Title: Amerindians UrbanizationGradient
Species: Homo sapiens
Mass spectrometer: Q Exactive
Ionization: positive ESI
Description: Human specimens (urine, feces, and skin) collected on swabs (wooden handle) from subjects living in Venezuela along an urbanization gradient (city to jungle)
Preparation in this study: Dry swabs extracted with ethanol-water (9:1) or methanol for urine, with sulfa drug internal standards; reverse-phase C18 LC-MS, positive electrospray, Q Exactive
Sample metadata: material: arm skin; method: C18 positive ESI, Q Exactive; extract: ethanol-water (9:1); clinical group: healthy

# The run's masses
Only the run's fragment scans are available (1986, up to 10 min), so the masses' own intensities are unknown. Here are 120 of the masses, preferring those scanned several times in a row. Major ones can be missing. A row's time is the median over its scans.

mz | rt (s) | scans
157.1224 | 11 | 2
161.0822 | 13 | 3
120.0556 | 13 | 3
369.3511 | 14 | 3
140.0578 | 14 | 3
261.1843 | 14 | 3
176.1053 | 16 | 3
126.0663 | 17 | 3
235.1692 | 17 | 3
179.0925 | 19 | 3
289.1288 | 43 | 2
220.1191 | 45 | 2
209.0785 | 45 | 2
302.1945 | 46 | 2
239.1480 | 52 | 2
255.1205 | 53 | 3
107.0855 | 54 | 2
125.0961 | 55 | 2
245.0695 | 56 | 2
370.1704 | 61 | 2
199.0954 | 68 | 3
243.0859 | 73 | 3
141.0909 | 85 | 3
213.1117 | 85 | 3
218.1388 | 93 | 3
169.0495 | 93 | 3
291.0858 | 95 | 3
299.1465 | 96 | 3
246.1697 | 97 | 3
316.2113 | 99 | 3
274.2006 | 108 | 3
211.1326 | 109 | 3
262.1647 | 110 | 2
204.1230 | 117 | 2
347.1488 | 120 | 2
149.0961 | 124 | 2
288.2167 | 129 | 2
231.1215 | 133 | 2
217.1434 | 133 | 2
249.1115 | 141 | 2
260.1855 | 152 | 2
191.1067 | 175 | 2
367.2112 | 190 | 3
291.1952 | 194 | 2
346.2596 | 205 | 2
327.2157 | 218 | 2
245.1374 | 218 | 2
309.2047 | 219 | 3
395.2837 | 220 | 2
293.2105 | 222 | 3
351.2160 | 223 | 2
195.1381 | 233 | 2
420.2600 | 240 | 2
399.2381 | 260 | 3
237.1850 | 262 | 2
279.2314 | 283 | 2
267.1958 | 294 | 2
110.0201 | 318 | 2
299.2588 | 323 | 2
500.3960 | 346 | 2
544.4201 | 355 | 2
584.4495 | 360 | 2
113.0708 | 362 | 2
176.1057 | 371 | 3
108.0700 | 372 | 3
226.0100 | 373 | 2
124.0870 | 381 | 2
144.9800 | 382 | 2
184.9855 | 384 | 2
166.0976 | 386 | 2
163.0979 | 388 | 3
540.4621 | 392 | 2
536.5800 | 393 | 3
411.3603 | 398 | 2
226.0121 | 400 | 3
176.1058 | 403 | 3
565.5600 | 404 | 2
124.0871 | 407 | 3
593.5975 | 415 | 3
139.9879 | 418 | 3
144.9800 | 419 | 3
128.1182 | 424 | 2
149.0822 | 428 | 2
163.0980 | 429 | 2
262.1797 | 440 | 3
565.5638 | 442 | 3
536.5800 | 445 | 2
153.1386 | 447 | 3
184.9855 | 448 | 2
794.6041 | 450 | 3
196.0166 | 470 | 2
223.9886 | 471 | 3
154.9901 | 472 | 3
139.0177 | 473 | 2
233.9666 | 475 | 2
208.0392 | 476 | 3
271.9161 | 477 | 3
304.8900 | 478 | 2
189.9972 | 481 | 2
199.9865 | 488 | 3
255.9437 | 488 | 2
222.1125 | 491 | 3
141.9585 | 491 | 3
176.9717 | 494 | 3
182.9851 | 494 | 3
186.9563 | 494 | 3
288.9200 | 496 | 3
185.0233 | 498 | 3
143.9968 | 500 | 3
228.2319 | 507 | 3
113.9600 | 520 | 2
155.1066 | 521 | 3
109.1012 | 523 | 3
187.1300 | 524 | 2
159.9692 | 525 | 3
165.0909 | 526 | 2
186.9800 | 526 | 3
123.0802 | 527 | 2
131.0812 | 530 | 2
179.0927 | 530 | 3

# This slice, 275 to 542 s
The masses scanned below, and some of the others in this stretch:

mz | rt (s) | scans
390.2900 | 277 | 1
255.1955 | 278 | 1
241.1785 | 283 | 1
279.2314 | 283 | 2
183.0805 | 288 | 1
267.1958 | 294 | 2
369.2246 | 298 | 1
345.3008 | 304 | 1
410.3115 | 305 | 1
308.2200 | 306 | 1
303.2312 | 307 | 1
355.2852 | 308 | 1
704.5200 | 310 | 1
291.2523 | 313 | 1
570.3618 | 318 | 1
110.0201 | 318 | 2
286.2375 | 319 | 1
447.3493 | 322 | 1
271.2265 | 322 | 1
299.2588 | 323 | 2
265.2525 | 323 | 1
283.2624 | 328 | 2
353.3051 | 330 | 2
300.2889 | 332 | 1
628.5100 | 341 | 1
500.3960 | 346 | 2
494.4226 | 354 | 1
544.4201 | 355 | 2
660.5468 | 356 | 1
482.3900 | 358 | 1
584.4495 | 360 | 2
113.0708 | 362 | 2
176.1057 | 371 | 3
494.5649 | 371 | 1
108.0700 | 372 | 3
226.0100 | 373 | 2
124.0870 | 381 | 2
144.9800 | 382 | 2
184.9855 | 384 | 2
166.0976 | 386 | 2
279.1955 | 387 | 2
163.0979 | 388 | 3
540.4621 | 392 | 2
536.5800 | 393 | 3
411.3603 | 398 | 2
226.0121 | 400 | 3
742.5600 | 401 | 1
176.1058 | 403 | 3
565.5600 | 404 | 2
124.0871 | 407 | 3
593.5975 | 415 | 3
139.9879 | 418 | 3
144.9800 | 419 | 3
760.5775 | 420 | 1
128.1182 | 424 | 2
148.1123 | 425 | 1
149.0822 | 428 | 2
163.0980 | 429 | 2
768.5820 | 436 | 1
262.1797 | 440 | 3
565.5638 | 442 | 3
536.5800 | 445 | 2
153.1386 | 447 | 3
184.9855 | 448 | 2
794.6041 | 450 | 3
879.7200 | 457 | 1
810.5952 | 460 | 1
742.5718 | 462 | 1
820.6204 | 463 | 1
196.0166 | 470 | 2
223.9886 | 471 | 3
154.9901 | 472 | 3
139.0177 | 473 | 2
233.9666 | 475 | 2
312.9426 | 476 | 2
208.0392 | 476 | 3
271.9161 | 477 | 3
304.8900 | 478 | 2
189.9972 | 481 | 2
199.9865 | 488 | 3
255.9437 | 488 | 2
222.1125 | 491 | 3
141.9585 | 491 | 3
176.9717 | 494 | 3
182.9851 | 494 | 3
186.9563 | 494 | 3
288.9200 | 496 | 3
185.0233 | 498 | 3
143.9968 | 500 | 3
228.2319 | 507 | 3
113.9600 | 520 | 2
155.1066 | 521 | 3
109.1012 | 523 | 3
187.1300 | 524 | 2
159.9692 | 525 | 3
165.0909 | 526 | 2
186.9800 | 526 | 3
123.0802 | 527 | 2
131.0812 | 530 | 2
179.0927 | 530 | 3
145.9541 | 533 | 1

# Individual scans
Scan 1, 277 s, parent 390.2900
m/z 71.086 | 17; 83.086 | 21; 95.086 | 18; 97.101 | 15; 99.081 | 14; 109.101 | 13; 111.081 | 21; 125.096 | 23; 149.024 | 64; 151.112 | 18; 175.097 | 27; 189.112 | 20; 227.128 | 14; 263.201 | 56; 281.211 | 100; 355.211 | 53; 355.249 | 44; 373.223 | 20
Fragments with one fitting formula: 151.112 C10H15O+, 109.101 C8H13+, 97.101 C7H13+, 95.086 C7H11+, 83.086 C6H11+, 71.086 C5H11+.

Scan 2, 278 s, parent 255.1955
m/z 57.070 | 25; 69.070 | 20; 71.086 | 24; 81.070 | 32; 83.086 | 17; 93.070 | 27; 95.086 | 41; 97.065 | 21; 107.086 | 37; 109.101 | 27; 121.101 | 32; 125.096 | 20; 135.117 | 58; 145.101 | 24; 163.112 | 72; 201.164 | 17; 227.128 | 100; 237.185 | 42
Composition C15H27O3+; not identified further.
Fragment ions: 237.185 = C15H25O2+ loss of H2O; 201.164 = C15H21+ loss of 3 H2O; 135.117 = C10H15+; 109.101 = C8H13+; 107.086 = C8H11+; 97.065 = C6H9O+; 95.086 = C7H11+; 93.070 = C7H9+; 83.086 = C6H11+; 81.070 = C6H9+; 71.086 = C5H11+; 69.070 = C5H9+; 57.070 = C4H9+

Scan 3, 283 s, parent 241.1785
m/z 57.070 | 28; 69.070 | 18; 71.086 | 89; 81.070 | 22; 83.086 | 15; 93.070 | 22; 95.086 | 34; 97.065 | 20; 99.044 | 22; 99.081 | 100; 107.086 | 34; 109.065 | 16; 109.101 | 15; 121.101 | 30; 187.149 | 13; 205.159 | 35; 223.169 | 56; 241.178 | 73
A weak lead: FA 14:2;O, C14H24O3, [M+H]+.
Fragment ions: 241.178 = C14H25O3+ precursor; 223.169 = C14H23O2+ loss of H2O; 205.159 = C14H21O+ loss of 2 H2O; 187.149 = C14H19+ loss of 3 H2O; 109.101 = C8H13+; 109.065 = C7H9O+; 107.086 = C8H11+; 99.081 = C6H11O+; 99.044 = C5H7O2+; 97.065 = C6H9O+; 95.086 = C7H11+; 93.070 = C7H9+; 83.086 = C6H11+; 81.070 = C6H9+; 71.086 = C5H11+; 69.070 = C5H9+; 57.070 = C4H9+

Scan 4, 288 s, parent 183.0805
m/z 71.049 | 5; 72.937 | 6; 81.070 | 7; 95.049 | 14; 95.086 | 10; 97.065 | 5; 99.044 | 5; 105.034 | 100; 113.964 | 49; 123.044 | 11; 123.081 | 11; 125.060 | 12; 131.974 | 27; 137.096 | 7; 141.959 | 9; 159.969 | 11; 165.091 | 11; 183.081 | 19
Best structure, with high confidence: Benzophenone, O=C(c1ccccc1)c1ccccc1 (C13H10O, [M+H]+).

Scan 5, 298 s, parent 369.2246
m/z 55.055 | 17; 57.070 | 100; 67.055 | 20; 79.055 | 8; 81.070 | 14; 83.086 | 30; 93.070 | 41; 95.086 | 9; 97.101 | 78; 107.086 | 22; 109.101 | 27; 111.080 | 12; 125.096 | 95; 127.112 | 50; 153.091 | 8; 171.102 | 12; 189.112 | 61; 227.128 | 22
Ion formula probably C20H33O6+. This scan alone may not settle the call.
Fragment ions: 227.128 = C12H19O4+; 189.112 = C9H17O4+; 171.102 = C9H15O3+; 153.091 = C9H13O2+; 127.112 = C8H15O+; 111.080 = C7H11O+; 109.101 = C8H13+; 107.086 = C8H11+; 97.101 = C7H13+; 95.086 = C7H11+; 93.070 = C7H9+; 83.086 = C6H11+; 81.070 = C6H9+; 79.055 = C6H7+; 67.055 = C5H7+; 57.070 = C4H9+; 55.055 = C4H7+

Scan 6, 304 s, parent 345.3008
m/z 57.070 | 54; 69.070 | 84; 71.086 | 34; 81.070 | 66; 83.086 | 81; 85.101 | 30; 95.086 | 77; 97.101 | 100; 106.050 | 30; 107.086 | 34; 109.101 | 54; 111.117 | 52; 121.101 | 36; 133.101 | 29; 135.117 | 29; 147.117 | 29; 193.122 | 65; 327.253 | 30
C20H41O4+; most likely C20H40O4 as [M+H]+. No structure assigned.
Fragment ions: 147.117 = C11H15+; 135.117 = C10H15+; 111.117 = C8H15+; 109.101 = C8H13+; 107.086 = C8H11+; 97.101 = C7H13+; 95.086 = C7H11+; 85.101 = C6H13+; 83.086 = C6H11+; 81.070 = C6H9+; 71.086 = C5H11+; 69.070 = C5H9+; 57.070 = C4H9+

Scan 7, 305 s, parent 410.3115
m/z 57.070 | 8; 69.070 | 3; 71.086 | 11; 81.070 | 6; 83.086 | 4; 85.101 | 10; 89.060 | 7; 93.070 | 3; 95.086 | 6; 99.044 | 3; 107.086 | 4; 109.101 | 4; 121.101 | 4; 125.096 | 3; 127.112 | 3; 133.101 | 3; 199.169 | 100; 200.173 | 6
C20H44NO7+; most likely C20H40O7 as [M+NH4]+. No structure assigned.
Chance of each structure for C20H40O7 [M+NH4]+: CCCCCCCCCC(=O)OCCOCCOCCOCCOCCO: 0.49; none of these: 0.51
Fragment ions: 199.169 = C12H23O2+; 107.086 = C8H11+; 95.086 = C7H11+; 89.060 = C4H9O2+; 85.101 = C6H13+; 81.070 = C6H9+; 71.086 = C5H11+; 57.070 = C4H9+

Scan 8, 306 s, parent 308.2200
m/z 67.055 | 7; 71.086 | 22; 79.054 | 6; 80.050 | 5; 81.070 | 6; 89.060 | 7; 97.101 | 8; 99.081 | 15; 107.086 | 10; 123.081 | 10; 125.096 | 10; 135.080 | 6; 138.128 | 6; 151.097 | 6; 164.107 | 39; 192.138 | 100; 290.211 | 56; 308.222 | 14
C18H30NO3+; most likely C18H29NO3 as [M+H]+. No structure assigned.
Fragment ions: 308.222 = C18H30NO3+ precursor; 290.211 = C18H28NO2+ loss of H2O; 192.138 = C12H18NO+; 164.107 = C10H14NO+; 138.128 = C9H16N+; 107.086 = C8H11+; 99.081 = C6H11O+; 97.101 = C7H13+; 81.070 = C6H9+; 80.050 = C5H6N+; 79.054 = C6H7+; 71.086 = C5H11+; 67.055 = C5H7+

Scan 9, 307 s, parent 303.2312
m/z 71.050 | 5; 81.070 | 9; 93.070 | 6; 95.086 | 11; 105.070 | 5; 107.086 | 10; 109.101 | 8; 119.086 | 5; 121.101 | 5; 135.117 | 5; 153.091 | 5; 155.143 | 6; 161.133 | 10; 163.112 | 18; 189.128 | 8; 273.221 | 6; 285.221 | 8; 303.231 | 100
Composition C20H31O2+; not identified further.
Fragment ions: 303.231 = C20H31O2+ precursor; 285.221 = C20H29O+ loss of H2O; 273.221 = C19H29O+ loss of CH2O; 189.128 = C13H17O+; 163.112 = C11H15O+; 161.133 = C12H17+; 155.143 = C10H19O+; 153.091 = C9H13O2+; 135.117 = C10H15+; 119.086 = C9H11+; 109.101 = C8H13+; 107.086 = C8H11+; 105.070 = C8H9+; 95.086 = C7H11+; 93.070 = C7H9+; 81.070 = C6H9+; 71.050 = C4H7O+

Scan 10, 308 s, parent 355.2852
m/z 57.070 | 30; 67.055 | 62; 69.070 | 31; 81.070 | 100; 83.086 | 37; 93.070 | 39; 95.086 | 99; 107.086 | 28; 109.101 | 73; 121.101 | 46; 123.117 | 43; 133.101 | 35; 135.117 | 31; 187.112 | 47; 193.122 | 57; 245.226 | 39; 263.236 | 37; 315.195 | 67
Tentative: MG 18:2 (C21H38O4, [M+H]+).
Fragment ions: 263.236 = C18H31O+ loss of C3H8O3; 245.226 = C18H29+; 135.117 = C10H15+; 123.117 = C9H15+; 109.101 = C8H13+; 107.086 = C8H11+; 95.086 = C7H11+; 93.070 = C7H9+; 83.086 = C6H11+; 81.070 = C6H9+

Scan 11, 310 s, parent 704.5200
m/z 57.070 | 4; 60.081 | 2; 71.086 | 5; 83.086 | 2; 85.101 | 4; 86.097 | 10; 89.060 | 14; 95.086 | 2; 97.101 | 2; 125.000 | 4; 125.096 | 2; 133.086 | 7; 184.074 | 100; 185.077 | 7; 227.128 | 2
Fragments are those of a phosphatidylcholine. Mass fits PC 30:1, C38H74NO8P, as [M+H]+.
Fragment ions: 184.074 = C5H15NO4P+; 125.000 = C2H6O4P+; 86.097 = C5H12N+; 85.101 = C6H13+; 71.086 = C5H11+; 57.070 = C4H9+

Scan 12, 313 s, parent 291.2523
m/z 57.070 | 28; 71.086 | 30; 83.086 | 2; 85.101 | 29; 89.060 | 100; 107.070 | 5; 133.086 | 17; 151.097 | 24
Composition C16H35O4+; not identified further.
Fragment ions: 151.097 = C6H15O4+; 107.070 = C4H11O3+; 85.101 = C6H13+; 71.086 = C5H11+; 57.070 = C4H9+

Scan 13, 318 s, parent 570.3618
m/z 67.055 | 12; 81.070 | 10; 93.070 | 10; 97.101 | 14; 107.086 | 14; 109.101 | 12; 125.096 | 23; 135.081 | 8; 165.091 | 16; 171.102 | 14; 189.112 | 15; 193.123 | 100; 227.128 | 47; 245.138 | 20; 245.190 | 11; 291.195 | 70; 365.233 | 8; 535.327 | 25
Composition C28H53NNaO9+; not identified further. This ion alone may not settle the call.
Fragment ions: 291.195 = C18H27O3+; 245.190 = C17H25O+; 245.138 = C12H21O5+; 227.128 = C12H19O4+; 193.123 = C12H17O2+; 189.112 = C9H17O4+; 171.102 = C9H15O3+; 165.091 = C10H13O2+; 109.101 = C8H13+; 107.086 = C8H11+; 97.101 = C7H13+; 93.070 = C7H9+; 81.070 = C6H9+; 67.055 = C5H7+

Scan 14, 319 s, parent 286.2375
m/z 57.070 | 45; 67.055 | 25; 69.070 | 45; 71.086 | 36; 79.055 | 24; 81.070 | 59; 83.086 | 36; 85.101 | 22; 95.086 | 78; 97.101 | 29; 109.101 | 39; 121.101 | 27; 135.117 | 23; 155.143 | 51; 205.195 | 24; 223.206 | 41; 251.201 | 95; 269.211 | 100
Composition C16H32NO3+; not identified further.
Fragment ions: 269.211 = C16H29O3+ loss of NH3; 251.201 = C16H27O2+ loss of H2O + NH3; 223.206 = C15H27O+ loss of CH5NO2; 205.195 = C15H25+; 155.143 = C10H19O+; 135.117 = C10H15+; 109.101 = C8H13+; 97.101 = C7H13+; 95.086 = C7H11+; 85.101 = C6H13+; 83.086 = C6H11+; 81.070 = C6H9+; 79.055 = C6H7+; 71.086 = C5H11+; 69.070 = C5H9+; 67.055 = C5H7+; 57.070 = C4H9+

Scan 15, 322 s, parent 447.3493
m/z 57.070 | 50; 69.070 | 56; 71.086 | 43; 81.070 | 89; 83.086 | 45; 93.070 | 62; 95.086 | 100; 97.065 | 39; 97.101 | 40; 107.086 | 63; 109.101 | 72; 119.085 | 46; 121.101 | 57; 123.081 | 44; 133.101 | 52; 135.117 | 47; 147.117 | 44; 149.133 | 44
Level 3: related to the [M+H]+ ion of a known compound, CC(C(O)C=CC(C)(C)O)C1CCC2(C)C3C(=O)C=C4C(CCC(O)C4(C)C)C3(C)CCC12C, with -C2H2 (-26.0157 Da). So [M+H]+ of C28H46O4. The formula is firmer than the structure.
Fragment ions: 149.133 = C11H17+; 147.117 = C11H15+; 135.117 = C10H15+; 119.085 = C9H11+; 109.101 = C8H13+; 107.086 = C8H11+; 97.101 = C7H13+; 97.065 = C6H9O+; 95.086 = C7H11+; 93.070 = C7H9+; 83.086 = C6H11+; 81.070 = C6H9+; 69.070 = C5H9+; 57.070 = C4H9+

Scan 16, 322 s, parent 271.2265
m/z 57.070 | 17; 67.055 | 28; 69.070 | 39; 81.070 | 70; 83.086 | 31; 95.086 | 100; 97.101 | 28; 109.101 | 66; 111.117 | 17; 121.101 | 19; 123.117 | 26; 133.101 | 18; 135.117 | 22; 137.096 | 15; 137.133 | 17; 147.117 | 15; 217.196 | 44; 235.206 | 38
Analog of 8-hydroxy-8-(3-octyloxiran-2-yl)octanoic acid (CCCCCCCCC1OC1C(O)CCCCCCC(=O)O); mass difference -44.0262, -C2H4O. Likely C16H30O3, observed as [M+H]+. The formula is firmer than the structure.
Fragment ions: 235.206 = C16H27O+ loss of 2 H2O; 217.196 = C16H25+ loss of 3 H2O; 137.133 = C10H17+; 135.117 = C10H15+; 123.117 = C9H15+; 111.117 = C8H15+; 109.101 = C8H13+; 97.101 = C7H13+; 95.086 = C7H11+; 83.086 = C6H11+; 81.070 = C6H9+; 69.070 = C5H9+; 67.055 = C5H7+; 57.070 = C4H9+

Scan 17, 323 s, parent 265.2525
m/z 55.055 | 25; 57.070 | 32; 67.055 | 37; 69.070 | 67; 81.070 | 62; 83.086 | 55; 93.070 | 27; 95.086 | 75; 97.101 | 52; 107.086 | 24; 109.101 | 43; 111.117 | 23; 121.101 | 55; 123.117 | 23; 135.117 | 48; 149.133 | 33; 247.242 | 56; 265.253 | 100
FA 18:1, C18H34O2, [M+H-H2O]+ (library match).
Fragment ions: 265.253 = C18H33O+ precursor; 247.242 = C18H31+ loss of H2O; 149.133 = C11H17+; 135.117 = C10H15+; 123.117 = C9H15+; 111.117 = C8H15+; 109.101 = C8H13+; 107.086 = C8H11+; 97.101 = C7H13+; 95.086 = C7H11+; 93.070 = C7H9+; 83.086 = C6H11+; 81.070 = C6H9+; 69.070 = C5H9+; 67.055 = C5H7+; 57.070 = C4H9+; 55.055 = C4H7+

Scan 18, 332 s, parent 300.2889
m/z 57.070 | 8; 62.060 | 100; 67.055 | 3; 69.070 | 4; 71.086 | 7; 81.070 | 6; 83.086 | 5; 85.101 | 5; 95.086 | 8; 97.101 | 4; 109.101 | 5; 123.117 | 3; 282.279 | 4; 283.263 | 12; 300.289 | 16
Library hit: Palmitoylethanolamide; C18H37NO2; [M+H]+; CCCCCCCCCCCCCCCC(=O)NCCO. The spectrum does not place double bonds or branches.
Fragment ions: 300.289 = C18H38NO2+ precursor; 283.263 = C18H35O2+ loss of NH3; 282.279 = C18H36NO+ loss of H2O; 123.117 = C9H15+; 109.101 = C8H13+; 97.101 = C7H13+; 95.086 = C7H11+; 85.101 = C6H13+; 83.086 = C6H11+; 81.070 = C6H9+; 71.086 = C5H11+; 69.070 = C5H9+; 67.055 = C5H7+; 62.060 = C2H8NO+; 57.070 = C4H9+

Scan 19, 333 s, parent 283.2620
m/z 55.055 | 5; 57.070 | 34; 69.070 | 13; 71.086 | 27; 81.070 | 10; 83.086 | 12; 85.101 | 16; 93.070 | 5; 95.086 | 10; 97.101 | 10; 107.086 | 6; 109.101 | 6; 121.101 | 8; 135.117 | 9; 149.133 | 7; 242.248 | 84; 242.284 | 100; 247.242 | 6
Elutes with scan 17, and together they fit one molecule, C18H34O2, as [M+H-H2O]+ there and [M+H]+ here. The ion is then C18H35O2+.

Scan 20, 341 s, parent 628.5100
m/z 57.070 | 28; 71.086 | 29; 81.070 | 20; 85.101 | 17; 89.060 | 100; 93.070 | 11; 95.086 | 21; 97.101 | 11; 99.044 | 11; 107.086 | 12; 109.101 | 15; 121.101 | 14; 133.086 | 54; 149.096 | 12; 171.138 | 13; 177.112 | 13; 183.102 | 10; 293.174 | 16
Fragments with one fitting formula: 149.096 C10H13O+, 109.101 C8H13+, 107.086 C8H11+, 97.101 C7H13+, 95.086 C7H11+, 93.070 C7H9+, 89.060 C4H9O2+, 85.101 C6H13+, 81.070 C6H9+, 71.086 C5H11+, 57.070 C4H9+. Possible markers: 89.060 (polyethylene glycol unit).

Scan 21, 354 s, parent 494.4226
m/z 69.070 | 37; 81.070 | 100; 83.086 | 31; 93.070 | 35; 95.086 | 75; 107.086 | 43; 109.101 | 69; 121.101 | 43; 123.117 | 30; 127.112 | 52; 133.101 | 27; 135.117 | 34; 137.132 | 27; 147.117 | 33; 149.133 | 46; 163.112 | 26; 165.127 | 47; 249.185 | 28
Ion formula probably C30H56NO4+.
Chance of each structure for C30H52O4 [M+NH4]+: CC(C)=CCCC(C)=CCCC(C)=CCCC(O)C1(C)CCC(C2(C)CCC(C(C)(C)O)O2)O1: 0.08; CC(C)=CCCC(C)=CCCC(C)(O)C1CCC(C2(C)CCC(C(C)(O)CCC=C(C)C)O2)O1: 0.07; none of these: 0.85
Fragment ions: 249.185 = C16H25O2+; 165.127 = C11H17O+; 163.112 = C11H15O+; 149.133 = C11H17+; 147.117 = C11H15+; 137.132 = C10H17+; 135.117 = C10H15+; 127.112 = C8H15O+; 123.117 = C9H15+; 109.101 = C8H13+; 107.086 = C8H11+; 95.086 = C7H11+; 93.070 = C7H9+; 83.086 = C6H11+; 81.070 = C6H9+; 69.070 = C5H9+

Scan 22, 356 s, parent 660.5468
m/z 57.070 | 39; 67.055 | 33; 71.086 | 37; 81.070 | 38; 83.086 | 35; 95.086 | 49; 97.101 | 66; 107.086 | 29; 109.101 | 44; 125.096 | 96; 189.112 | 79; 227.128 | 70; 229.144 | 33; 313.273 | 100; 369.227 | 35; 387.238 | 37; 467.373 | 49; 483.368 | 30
Fragments with one fitting formula: 109.101 C8H13+, 107.086 C8H11+, 97.101 C7H13+, 95.086 C7H11+, 83.086 C6H11+, 81.070 C6H9+, 71.086 C5H11+, 67.055 C5H7+, 57.070 C4H9+.

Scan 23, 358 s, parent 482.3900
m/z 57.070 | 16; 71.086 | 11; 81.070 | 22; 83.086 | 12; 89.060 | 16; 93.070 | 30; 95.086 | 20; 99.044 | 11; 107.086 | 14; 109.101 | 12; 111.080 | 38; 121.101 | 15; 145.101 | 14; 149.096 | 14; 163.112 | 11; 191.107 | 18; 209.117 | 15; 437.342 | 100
Fragments with one fitting formula: 145.101 C11H13+, 109.101 C8H13+, 107.086 C8H11+, 95.086 C7H11+, 93.070 C7H9+, 89.060 C4H9O2+, 83.086 C6H11+, 81.070 C6H9+, 71.086 C5H11+, 57.070 C4H9+. Possible markers: 89.060 (polyethylene glycol unit).

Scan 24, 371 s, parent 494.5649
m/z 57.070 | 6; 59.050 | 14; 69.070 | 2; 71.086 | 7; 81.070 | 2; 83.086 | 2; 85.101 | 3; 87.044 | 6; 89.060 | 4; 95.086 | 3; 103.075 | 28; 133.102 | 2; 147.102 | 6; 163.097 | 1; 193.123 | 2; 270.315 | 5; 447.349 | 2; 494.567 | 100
Fragments with one fitting formula: 95.086 C7H11+, 89.060 C4H9O2+, 87.044 C4H7O2+, 85.101 C6H13+, 83.086 C6H11+, 81.070 C6H9+, 71.086 C5H11+, 69.070 C5H9+, 59.050 C3H7O+, 57.070 C4H9+. Possible markers: 89.060 (polyethylene glycol unit).

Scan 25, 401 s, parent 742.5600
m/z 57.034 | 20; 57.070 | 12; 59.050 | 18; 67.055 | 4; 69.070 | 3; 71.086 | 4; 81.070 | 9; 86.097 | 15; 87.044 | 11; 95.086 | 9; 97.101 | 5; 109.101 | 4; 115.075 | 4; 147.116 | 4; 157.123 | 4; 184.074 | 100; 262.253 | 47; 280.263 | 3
Formula candidates: C45H76NO7+ 0.58; C38H81NO10P+ 0.17. If C45H76NO7+: fragments: 262.253 C18H32N+, 97.101 C7H13+, 95.086 C7H11+, 87.044 C4H7O2+, 86.097 C5H12N+, 81.070 C6H9+, 59.050 C3H7O+, 57.070 C4H9+, 57.034 C3H5O+.

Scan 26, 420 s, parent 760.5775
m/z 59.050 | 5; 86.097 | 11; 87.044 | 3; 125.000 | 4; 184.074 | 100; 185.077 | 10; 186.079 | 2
Likely the lipid PC 34:2 (C42H80NO8P, [M+H]+). The selected precursor is its M+2 isotope peak.

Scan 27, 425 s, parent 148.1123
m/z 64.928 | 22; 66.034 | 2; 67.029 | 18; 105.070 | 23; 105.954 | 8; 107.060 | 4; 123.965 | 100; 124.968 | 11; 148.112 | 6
Composition C10H14N+; not identified further. This scan alone may not settle the call. Much of the strong signal is not assigned to this ion.

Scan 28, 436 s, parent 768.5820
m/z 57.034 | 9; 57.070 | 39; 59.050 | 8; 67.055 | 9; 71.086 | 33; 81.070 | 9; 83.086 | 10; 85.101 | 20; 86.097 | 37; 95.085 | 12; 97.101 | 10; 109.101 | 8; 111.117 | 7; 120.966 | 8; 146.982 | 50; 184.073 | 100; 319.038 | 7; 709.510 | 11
Ion formula probably C42H84NNaO7P+.
Fragment ions: 146.982 = C2H5NaO4P+; 111.117 = C8H15+; 109.101 = C8H13+; 97.101 = C7H13+; 95.085 = C7H11+; 86.097 = C5H12N+; 85.101 = C6H13+; 83.086 = C6H11+; 81.070 = C6H9+; 71.086 = C5H11+; 67.055 = C5H7+; 59.050 = C3H7O+; 57.070 = C4H9+; 57.034 = C3H5O+

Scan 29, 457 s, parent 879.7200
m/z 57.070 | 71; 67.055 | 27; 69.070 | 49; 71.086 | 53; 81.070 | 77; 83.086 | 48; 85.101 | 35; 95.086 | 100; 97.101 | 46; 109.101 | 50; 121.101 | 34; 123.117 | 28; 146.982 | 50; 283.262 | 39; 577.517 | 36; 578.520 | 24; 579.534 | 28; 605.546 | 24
Fragments with one fitting formula: 123.117 C9H15+, 109.101 C8H13+, 97.101 C7H13+, 95.086 C7H11+, 85.101 C6H13+, 83.086 C6H11+, 81.070 C6H9+, 71.086 C5H11+, 69.070 C5H9+, 67.055 C5H7+, 57.070 C4H9+.

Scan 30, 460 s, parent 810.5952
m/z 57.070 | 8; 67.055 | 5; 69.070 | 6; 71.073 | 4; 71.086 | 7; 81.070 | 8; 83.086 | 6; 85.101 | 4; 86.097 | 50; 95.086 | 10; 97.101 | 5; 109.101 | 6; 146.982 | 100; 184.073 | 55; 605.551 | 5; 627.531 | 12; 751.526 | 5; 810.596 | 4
Ion formula probably C46H85NO8P+. This scan alone may not settle the call.
Fragment ions: 810.596 = C46H85NO8P+ precursor; 751.526 = C43H76O8P+ loss of C3H9N; 627.531 = C41H71O4+; 605.551 = C39H73O4+; 184.073 = C5H15NO4P+; 109.101 = C8H13+; 97.101 = C7H13+; 95.086 = C7H11+; 86.097 = C5H12N+; 83.086 = C6H11+; 81.070 = C6H9+; 71.086 = C5H11+; 69.070 = C5H9+; 67.055 = C5H7+; 57.070 = C4H9+

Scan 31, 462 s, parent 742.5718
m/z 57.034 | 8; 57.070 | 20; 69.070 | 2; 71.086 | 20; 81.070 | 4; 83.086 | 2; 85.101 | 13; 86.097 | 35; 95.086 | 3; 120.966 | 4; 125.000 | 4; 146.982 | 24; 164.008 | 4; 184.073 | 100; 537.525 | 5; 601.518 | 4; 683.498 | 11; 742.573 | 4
Ion formula probably C40H82NNaO7P+.
Fragment ions: 742.573 = C40H82NNaO7P+ precursor; 683.498 = C37H73NaO7P+ loss of C3H9N; 537.525 = C35H69O3+; 164.008 = C2H8NNaO4P+; 146.982 = C2H5NaO4P+; 86.097 = C5H12N+; 85.101 = C6H13+; 71.086 = C5H11+; 57.070 = C4H9+; 57.034 = C3H5O+

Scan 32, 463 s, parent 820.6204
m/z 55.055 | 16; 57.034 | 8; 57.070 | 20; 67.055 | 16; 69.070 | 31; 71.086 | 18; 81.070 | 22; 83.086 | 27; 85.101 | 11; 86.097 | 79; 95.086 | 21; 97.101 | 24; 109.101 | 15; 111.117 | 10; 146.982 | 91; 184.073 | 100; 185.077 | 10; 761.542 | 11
Likely the lipid PC O-40:6 (C48H86NO7P, [M+H]+).
Fragment ions: 184.073 = C5H15NO4P+; 111.117 = C8H15+; 109.101 = C8H13+; 97.101 = C7H13+; 95.086 = C7H11+; 86.097 = C5H12N+; 85.101 = C6H13+; 83.086 = C6H11+; 81.070 = C6H9+; 71.086 = C5H11+; 69.070 = C5H9+; 67.055 = C5H7+; 57.070 = C4H9+; 57.034 = C3H5O+; 55.055 = C4H7+

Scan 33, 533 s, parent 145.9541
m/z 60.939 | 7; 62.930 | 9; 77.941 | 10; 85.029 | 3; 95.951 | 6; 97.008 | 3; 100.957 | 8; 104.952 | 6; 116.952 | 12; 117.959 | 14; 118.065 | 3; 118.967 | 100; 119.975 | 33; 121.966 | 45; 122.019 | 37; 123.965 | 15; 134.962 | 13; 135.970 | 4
Reads as inorganic or metal-containing ion.

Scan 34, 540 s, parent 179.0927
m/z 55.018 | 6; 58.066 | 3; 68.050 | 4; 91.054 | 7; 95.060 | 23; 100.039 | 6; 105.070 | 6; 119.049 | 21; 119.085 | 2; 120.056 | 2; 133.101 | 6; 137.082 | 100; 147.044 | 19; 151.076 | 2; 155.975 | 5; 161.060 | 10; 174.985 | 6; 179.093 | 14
Ion formula probably C8H11N4O+. This spectrum alone may not be enough to confirm it.
Fragment ions: 179.093 = C8H11N4O+ precursor; 137.082 = C6H9N4+ loss of C2H2O; 95.060 = C5H7N2+ loss of C3H4N2O; 68.050 = C4H6N+; 55.018 = C3H3O+

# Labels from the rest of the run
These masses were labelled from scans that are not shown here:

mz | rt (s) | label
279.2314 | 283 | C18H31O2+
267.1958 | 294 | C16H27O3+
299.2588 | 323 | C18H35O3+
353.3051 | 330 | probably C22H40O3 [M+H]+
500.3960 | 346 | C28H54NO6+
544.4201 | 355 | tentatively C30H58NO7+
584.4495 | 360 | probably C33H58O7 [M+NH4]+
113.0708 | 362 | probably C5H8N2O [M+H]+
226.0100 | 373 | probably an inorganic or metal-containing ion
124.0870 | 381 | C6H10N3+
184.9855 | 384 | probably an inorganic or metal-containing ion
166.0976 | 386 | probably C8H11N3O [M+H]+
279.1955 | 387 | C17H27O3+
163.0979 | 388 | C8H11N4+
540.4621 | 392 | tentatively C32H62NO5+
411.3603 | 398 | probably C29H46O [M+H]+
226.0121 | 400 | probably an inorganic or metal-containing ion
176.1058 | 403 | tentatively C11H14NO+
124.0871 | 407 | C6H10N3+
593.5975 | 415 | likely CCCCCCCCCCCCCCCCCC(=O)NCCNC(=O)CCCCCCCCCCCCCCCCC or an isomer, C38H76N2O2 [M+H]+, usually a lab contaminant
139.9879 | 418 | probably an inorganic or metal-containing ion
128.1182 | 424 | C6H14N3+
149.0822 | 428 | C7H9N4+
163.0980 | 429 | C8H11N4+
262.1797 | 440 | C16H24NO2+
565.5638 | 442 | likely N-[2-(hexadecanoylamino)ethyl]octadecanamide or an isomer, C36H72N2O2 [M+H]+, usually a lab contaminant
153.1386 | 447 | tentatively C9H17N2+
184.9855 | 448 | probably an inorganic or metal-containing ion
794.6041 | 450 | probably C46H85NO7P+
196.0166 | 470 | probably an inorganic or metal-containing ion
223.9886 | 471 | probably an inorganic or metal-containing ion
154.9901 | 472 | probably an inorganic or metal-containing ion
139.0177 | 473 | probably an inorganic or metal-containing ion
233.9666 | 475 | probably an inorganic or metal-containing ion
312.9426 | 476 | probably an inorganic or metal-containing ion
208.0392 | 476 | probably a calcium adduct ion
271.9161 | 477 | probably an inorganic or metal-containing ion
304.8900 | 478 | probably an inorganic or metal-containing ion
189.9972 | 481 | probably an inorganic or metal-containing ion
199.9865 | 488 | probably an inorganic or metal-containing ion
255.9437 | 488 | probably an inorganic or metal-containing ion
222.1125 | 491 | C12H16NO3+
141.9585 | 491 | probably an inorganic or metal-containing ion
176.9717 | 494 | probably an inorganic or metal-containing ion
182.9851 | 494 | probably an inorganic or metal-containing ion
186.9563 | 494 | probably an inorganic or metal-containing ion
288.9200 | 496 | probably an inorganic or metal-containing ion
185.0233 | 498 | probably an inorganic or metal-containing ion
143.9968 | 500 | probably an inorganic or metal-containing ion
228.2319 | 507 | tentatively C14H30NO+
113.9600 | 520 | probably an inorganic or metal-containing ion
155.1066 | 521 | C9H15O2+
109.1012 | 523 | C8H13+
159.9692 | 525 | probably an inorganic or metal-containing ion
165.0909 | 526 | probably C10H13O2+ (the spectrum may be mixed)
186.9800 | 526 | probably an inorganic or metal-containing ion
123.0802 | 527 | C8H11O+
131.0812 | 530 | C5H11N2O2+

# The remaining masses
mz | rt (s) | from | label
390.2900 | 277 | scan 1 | not assigned
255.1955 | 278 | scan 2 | C15H27O3+
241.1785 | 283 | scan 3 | tentatively FA 14:2;O, C14H24O3 [M+H]+
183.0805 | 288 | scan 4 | likely Benzophenone, C13H10O [M+H]+, usually a lab contaminant
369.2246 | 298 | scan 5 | tentatively C20H33O6+
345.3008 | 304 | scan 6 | probably C20H40O4 [M+H]+
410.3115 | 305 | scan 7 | probably C20H40O7 [M+NH4]+
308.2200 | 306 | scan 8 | probably C18H29NO3 [M+H]+
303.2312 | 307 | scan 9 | C20H31O2+
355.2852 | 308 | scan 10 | tentatively MG 18:2 or an isomer, C21H38O4 [M+H]+
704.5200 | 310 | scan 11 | PC 30:1, C38H74NO8P [M+H]+
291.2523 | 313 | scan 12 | C16H35O4+, in a PEG-type series, so probably a contaminant
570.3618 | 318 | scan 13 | probably C28H53NNaO9+
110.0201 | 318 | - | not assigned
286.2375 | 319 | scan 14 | C16H32NO3+
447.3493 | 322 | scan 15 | probably C28H46O4 [M+H]+
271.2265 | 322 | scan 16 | probably C16H30O3 [M+H]+
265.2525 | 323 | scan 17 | putatively FA 18:1, C18H34O2 [M+H-H2O]+
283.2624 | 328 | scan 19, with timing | probably [M+H-NH3]+ of the molecule that gives 300.2889 (putatively Palmitoylethanolamide or an isomer)
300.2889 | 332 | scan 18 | putatively Palmitoylethanolamide or an isomer, C18H37NO2 [M+H]+
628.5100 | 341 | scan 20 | not assigned
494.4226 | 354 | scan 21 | tentatively C30H56NO4+
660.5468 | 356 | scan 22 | not assigned
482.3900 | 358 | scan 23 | not assigned
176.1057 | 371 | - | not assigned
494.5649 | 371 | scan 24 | not assigned
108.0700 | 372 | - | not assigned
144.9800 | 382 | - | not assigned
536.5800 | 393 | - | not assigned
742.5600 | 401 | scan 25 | not assigned
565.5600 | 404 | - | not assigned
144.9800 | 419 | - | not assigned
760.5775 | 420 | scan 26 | perhaps an isotope peak of C42H81NO8P+
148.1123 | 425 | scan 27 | probably C10H14N+ (the spectrum may be mixed)
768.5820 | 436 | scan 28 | tentatively C42H84NNaO7P+
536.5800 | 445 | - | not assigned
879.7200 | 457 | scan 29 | not assigned
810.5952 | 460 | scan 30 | tentatively C46H85NO8P+
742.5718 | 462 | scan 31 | tentatively C40H82NNaO7P+
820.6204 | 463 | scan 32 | likely PC O-40:6, C48H86NO7P [M+H]+
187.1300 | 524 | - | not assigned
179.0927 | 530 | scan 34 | tentatively C8H11N4O+
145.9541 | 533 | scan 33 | probably an inorganic or metal-containing ion

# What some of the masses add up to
- At 332 s, 2 masses probably come from one molecule, putatively Palmitoylethanolamide or an isomer (C18H37NO2): 300.2889 [M+H]+ and 283.2624 [M+H-NH3]+.